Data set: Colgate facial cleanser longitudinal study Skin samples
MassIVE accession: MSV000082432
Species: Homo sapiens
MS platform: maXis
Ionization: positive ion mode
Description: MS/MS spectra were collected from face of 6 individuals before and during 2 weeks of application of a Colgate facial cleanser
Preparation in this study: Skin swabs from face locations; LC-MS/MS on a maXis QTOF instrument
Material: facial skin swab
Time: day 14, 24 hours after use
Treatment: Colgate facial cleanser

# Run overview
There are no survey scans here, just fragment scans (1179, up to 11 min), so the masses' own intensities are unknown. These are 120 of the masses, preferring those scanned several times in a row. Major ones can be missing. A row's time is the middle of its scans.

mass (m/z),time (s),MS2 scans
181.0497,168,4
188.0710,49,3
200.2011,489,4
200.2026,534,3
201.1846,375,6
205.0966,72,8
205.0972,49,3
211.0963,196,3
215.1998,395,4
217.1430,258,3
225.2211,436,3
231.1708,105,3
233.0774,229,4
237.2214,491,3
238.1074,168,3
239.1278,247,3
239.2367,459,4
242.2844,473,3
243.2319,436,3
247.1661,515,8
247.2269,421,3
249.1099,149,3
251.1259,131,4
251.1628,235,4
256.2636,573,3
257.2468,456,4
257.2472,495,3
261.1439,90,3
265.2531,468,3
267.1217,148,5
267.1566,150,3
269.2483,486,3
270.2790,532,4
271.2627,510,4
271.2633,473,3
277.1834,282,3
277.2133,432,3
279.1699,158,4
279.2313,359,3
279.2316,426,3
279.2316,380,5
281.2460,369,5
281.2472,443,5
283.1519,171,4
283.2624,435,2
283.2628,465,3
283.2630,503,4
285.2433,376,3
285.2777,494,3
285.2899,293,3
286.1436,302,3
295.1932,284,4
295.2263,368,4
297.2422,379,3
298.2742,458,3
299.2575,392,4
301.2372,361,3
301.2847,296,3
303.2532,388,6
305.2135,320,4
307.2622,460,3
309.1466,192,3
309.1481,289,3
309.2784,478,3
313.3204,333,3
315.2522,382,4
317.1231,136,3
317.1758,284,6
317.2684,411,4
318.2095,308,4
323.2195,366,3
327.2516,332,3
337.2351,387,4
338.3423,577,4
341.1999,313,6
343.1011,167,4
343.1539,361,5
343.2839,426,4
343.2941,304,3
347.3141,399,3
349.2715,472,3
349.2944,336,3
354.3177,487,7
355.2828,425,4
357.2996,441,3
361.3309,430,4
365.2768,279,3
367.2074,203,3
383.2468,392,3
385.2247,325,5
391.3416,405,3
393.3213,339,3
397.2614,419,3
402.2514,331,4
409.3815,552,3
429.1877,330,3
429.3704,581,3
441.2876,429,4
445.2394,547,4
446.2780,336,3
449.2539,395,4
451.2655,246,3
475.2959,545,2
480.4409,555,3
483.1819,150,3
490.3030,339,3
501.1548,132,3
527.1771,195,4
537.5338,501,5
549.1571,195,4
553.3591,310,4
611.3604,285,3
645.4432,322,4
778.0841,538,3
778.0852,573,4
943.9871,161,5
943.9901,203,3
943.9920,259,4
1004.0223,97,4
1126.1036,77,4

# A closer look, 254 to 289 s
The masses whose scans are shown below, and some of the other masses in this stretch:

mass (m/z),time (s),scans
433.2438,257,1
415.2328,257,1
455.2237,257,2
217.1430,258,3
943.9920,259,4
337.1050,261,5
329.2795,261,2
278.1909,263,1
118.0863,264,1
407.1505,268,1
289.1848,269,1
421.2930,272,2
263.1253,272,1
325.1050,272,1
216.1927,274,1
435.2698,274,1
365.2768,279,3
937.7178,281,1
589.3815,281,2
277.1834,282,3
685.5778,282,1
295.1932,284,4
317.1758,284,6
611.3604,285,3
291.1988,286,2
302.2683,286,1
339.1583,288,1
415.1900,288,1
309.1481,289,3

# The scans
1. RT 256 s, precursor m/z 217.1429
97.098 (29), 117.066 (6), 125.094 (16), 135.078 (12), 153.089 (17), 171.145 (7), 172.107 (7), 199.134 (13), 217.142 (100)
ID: Ion formula C11H21O4+; adduct and structure open. A better scan would help confirm this.

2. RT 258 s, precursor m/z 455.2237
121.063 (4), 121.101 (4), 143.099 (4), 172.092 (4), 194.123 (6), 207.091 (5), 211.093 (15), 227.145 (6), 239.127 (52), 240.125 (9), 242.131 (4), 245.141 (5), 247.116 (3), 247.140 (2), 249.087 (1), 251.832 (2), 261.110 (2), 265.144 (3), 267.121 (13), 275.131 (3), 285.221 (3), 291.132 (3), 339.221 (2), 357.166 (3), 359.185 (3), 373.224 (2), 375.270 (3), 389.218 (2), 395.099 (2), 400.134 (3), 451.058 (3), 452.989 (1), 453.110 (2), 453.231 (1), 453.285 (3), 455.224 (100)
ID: Best ion formula, uncertain: C21H36NaO9+.
Annotated peaks:
- 455.224 = C21H36NaO9+ (precursor)
- 389.218 = C19H33O8+ loss of C2H3NaO
- 285.221 = C20H29O+
- 265.144 = C15H21O4+
- 211.093 = C9H16NaO4+
- 121.101 = C9H13+
- 121.063 = C6H10NaO+

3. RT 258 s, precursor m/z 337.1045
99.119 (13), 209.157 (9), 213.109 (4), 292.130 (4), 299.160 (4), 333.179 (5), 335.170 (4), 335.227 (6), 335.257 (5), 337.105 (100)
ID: Best ion formula, uncertain: C18H18NaO5+. This ion alone may not settle the call.

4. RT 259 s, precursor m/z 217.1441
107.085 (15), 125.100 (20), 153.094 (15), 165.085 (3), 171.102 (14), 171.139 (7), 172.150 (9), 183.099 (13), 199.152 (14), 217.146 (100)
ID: Neutral losses: CH2O2 to 171.139, C2H6O to 171.102. No confident formula. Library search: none.

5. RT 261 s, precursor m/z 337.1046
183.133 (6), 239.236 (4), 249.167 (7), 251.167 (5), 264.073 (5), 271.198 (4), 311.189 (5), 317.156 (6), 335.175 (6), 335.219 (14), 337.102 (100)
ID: Best ion formula, uncertain: C18H18NaO5+. This ion alone may not settle the call.

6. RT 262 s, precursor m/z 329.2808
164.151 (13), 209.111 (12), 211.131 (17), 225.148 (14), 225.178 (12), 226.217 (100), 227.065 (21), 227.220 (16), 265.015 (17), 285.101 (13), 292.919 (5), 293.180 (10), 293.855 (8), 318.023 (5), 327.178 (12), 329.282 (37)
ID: Ion formula C18H37N2O3+; adduct and structure open. A better scan would help confirm this.

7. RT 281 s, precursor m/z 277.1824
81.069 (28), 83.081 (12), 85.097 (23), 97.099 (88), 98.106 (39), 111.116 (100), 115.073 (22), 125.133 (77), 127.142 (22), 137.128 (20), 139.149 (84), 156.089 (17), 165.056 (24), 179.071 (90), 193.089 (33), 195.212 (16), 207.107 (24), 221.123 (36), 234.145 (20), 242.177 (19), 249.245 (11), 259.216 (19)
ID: Best ion formula, uncertain: C14H29O3S+. Some main peaks are unassigned, so the spectrum may be mixed.

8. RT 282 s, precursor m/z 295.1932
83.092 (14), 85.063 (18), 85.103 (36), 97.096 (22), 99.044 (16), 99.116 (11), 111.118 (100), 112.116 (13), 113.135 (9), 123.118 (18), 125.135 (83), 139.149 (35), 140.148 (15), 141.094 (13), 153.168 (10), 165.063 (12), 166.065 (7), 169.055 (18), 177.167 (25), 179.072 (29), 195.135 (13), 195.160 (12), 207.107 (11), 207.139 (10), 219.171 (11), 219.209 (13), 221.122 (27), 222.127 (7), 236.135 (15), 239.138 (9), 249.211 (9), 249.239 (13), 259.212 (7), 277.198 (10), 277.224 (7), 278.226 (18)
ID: C14H31O4S+; most likely C14H30O4S as [M+H]+. No structure assigned. Some main peaks are unassigned, so the spectrum may be mixed.

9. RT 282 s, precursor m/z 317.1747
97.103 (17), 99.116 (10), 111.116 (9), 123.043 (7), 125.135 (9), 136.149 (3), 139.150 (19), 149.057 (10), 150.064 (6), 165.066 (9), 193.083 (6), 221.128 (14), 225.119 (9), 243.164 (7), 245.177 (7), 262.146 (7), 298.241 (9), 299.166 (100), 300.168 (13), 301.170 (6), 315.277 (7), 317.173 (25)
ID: Appears at about the same time as scan 8, and the two masses fit one molecule, C14H30O4S, as [M+H]+ there and [M+Na]+ here. From this scan alone: Best ion formula, uncertain: C19H25O4+. A better scan would help confirm this. Confidence 0.79.
Annotated peaks:
- 317.173 = C19H25O4+ (precursor)
- 299.166 = C19H23O3+ loss of H2O
- 123.043 = C7H7O2+
- 111.116 = C8H15+
- 99.116 = C7H15+

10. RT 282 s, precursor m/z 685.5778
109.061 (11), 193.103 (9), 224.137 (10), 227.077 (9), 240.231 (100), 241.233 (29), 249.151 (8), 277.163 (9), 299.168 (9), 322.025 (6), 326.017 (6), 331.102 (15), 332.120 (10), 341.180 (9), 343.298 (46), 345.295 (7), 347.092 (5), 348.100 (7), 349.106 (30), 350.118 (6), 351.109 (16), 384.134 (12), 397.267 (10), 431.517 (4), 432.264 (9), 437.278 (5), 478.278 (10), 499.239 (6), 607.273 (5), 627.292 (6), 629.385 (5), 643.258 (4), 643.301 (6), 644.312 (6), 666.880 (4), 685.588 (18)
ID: Tentatively Lauramidopropyl betaine, CCCCCCCCCCCC(=O)NCCC[N+](C)(C)CC(=O)[O-] or a related isomer (C19H38N2O3, [2M+H]+). This ion alone may not settle the call. Confidence 0.57.
Annotated peaks:
- 685.588 = C38H77N4O6+ (precursor)
- 277.163 = C13H25O6+
- 227.077 = C8H11N4O4+
- 224.137 = C11H18N3O2+
- 109.061 = C2H9N2O3+

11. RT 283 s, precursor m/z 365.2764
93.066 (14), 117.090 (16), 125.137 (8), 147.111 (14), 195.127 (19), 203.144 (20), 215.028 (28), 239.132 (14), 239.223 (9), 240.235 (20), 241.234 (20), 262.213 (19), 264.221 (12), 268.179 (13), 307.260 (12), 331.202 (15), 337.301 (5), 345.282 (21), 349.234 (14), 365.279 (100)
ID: Elutes with scan 10, and the two masses fit one molecule, C19H38N2O3, as [2M+H]+ there and [M+Na]+ here. The ion is then C19H38N2NaO3+.

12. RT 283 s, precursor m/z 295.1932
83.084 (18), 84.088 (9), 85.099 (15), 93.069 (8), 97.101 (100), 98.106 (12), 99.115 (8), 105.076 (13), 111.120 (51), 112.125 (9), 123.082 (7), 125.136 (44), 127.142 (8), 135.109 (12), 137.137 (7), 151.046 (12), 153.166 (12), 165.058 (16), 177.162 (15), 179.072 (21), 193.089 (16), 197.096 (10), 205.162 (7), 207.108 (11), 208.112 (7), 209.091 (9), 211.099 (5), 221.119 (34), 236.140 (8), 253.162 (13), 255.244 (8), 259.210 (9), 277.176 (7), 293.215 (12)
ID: Best ion formula, uncertain: C14H31O4S+. Some main peaks are unassigned, so the spectrum may be mixed.

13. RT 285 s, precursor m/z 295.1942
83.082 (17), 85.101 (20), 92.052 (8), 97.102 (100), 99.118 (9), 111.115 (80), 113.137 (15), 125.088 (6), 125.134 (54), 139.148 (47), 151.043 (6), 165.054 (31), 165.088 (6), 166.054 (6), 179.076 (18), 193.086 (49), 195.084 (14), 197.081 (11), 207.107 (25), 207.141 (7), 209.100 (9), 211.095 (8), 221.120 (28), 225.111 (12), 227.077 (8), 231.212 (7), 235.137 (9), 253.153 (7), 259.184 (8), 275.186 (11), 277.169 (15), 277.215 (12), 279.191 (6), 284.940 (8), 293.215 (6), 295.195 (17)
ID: Best ion formula, uncertain: C14H31O4S+. A better scan would help confirm this.

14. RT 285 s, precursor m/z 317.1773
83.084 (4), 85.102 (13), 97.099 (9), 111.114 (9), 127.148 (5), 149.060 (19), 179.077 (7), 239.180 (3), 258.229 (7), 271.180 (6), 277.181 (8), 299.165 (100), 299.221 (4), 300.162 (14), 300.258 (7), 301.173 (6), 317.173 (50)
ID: Comes out with scan 8, and together they fit one molecule, C14H30O4S, as [M+H]+ there and [M+Na]+ here. That would make the ion C14H30NaO4S+.
Annotated peaks:
- 317.173 = C14H30NaO4S+ (precursor)
- 299.165 = C14H28NaO3S+ loss of H2O
- 277.181 = C14H29O3S+ loss of HNaO
- 127.148 = C9H19+
- 85.102 = C6H13+

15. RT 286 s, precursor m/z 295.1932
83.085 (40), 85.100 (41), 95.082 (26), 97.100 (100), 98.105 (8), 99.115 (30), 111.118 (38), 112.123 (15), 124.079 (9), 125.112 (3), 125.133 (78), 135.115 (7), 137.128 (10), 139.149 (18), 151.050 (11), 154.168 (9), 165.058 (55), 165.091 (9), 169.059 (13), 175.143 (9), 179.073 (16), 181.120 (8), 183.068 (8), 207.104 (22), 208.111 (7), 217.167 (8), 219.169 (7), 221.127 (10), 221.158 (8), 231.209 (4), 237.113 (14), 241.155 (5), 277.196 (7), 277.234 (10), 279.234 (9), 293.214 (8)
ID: C14H31O4S+; most likely C14H30O4S as [M+H]+. No structure assigned. Confidence 0.71.
Annotated peaks:
- 237.113 = C10H21O4S+ loss of C4H10
- 221.158 = C11H25O2S+ loss of C3H6O2
- 207.104 = C9H19O3S+ loss of C5H12O
- 183.068 = C6H15O4S+
- 179.073 = C7H15O3S+
- 165.058 = C6H13O3S+
- 139.149 = C10H19+
- 125.133 = C9H17+
- 97.100 = C7H13+
- 83.085 = C6H11+
Possible structures for C14H30O4S [M+H]+ (probability):
- 0.32 sodium-tetradecyl-sulfate, CCCCC(CC)CCC(CC(C)C)OS(=O)(=O)O
- 0.06 7-hydroxytetradecane-2-sulfonic acid, CCCCCCCC(O)CCCCC(C)S(=O)(=O)O
- 0.06 2-hydroxytetradecane-1-sulfonic acid, CCCCCCCCCCCCC(O)CS(=O)(=O)O
- 0.06 10-hydroxytetradecane-2-sulfonic acid, CCCCC(O)CCCCCCCC(C)S(=O)(=O)O
- 0.05 10-hydroxytetradecane-4-sulfonic acid, CCCCC(O)CCCCCC(CCC)S(=O)(=O)O
- 0.45 something else

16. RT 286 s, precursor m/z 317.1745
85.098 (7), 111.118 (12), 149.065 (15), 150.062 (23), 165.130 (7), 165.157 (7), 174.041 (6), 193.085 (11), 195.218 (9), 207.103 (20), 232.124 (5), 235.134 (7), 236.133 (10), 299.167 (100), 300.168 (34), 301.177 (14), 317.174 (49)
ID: Appears at about the same time as scan 8, and the two masses fit one molecule, C14H30O4S, as [M+H]+ there and [M+Na]+ here. Without that clue: Best ion formula, uncertain: C19H25O4+. A better scan would help confirm this.

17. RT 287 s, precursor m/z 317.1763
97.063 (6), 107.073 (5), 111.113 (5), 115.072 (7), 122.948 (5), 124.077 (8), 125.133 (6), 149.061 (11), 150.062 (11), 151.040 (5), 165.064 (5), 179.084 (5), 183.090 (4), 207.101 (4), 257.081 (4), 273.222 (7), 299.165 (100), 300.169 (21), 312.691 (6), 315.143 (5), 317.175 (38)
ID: Elutes with scan 8, and the two masses fit one molecule, C14H30O4S, as [M+H]+ there and [M+Na]+ here. From this scan alone: Best ion formula, uncertain: C19H25O4+. A better scan would help confirm this. Confidence 0.88.
Annotated peaks:
- 317.175 = C19H25O4+ (precursor)
- 299.165 = C19H23O3+ loss of H2O
- 151.040 = C8H7O3+
- 125.133 = C9H17+
- 97.063 = C6H9O+

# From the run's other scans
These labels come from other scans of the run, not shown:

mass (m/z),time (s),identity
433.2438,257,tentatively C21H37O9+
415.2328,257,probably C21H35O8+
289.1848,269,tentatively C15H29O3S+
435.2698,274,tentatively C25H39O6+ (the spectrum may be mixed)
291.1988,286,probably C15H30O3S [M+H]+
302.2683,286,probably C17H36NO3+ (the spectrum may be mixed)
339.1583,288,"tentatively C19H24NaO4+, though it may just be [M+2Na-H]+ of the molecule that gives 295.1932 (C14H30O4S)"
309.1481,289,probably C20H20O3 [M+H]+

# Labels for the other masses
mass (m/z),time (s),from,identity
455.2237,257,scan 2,tentatively C21H36NaO9+
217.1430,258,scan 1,probably C11H21O4+
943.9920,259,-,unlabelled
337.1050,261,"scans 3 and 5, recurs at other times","tentatively C18H18NaO5+ (perhaps background, or a peak's tail)"
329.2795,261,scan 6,probably C18H37N2O3+
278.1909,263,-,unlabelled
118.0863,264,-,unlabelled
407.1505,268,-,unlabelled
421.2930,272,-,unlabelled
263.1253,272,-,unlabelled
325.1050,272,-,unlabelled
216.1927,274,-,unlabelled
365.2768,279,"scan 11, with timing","probably [M+Na]+ of the molecule that gives 685.5778 (tentatively Lauramidopropyl betaine or an isomer), usually a lab contaminant"
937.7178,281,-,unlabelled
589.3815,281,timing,probably [2M+H]+ of the molecule that gives 295.1932 (C14H30O4S)
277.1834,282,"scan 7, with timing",probably [M+H-H2O]+ of the molecule that gives 295.1932 (C14H30O4S)
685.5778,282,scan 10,"tentatively Lauramidopropyl betaine or an isomer, C19H38N2O3 [2M+H]+, usually a lab contaminant"
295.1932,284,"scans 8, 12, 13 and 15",probably C14H30O4S [M+H]+ (the spectrum may be mixed)
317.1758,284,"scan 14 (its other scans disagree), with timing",probably [M+Na]+ of the molecule that gives 295.1932 (C14H30O4S)
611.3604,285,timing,probably [2M+Na]+ of the molecule that gives 295.1932 (C14H30O4S)
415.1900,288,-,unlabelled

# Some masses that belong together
- At 282 s, 2 masses probably come from one molecule, tentatively Lauramidopropyl betaine or an isomer (C19H38N2O3), usually a lab contaminant: 685.5778 [2M+H]+ and 365.2768 [M+Na]+.
- At 284 s, 5 masses probably come from one molecule, C14H30O4S: 295.1932 [M+H]+, 317.1758 [M+Na]+, 277.1834 [M+H-H2O]+, 589.3815 [2M+H]+ and 611.3604 [2M+Na]+.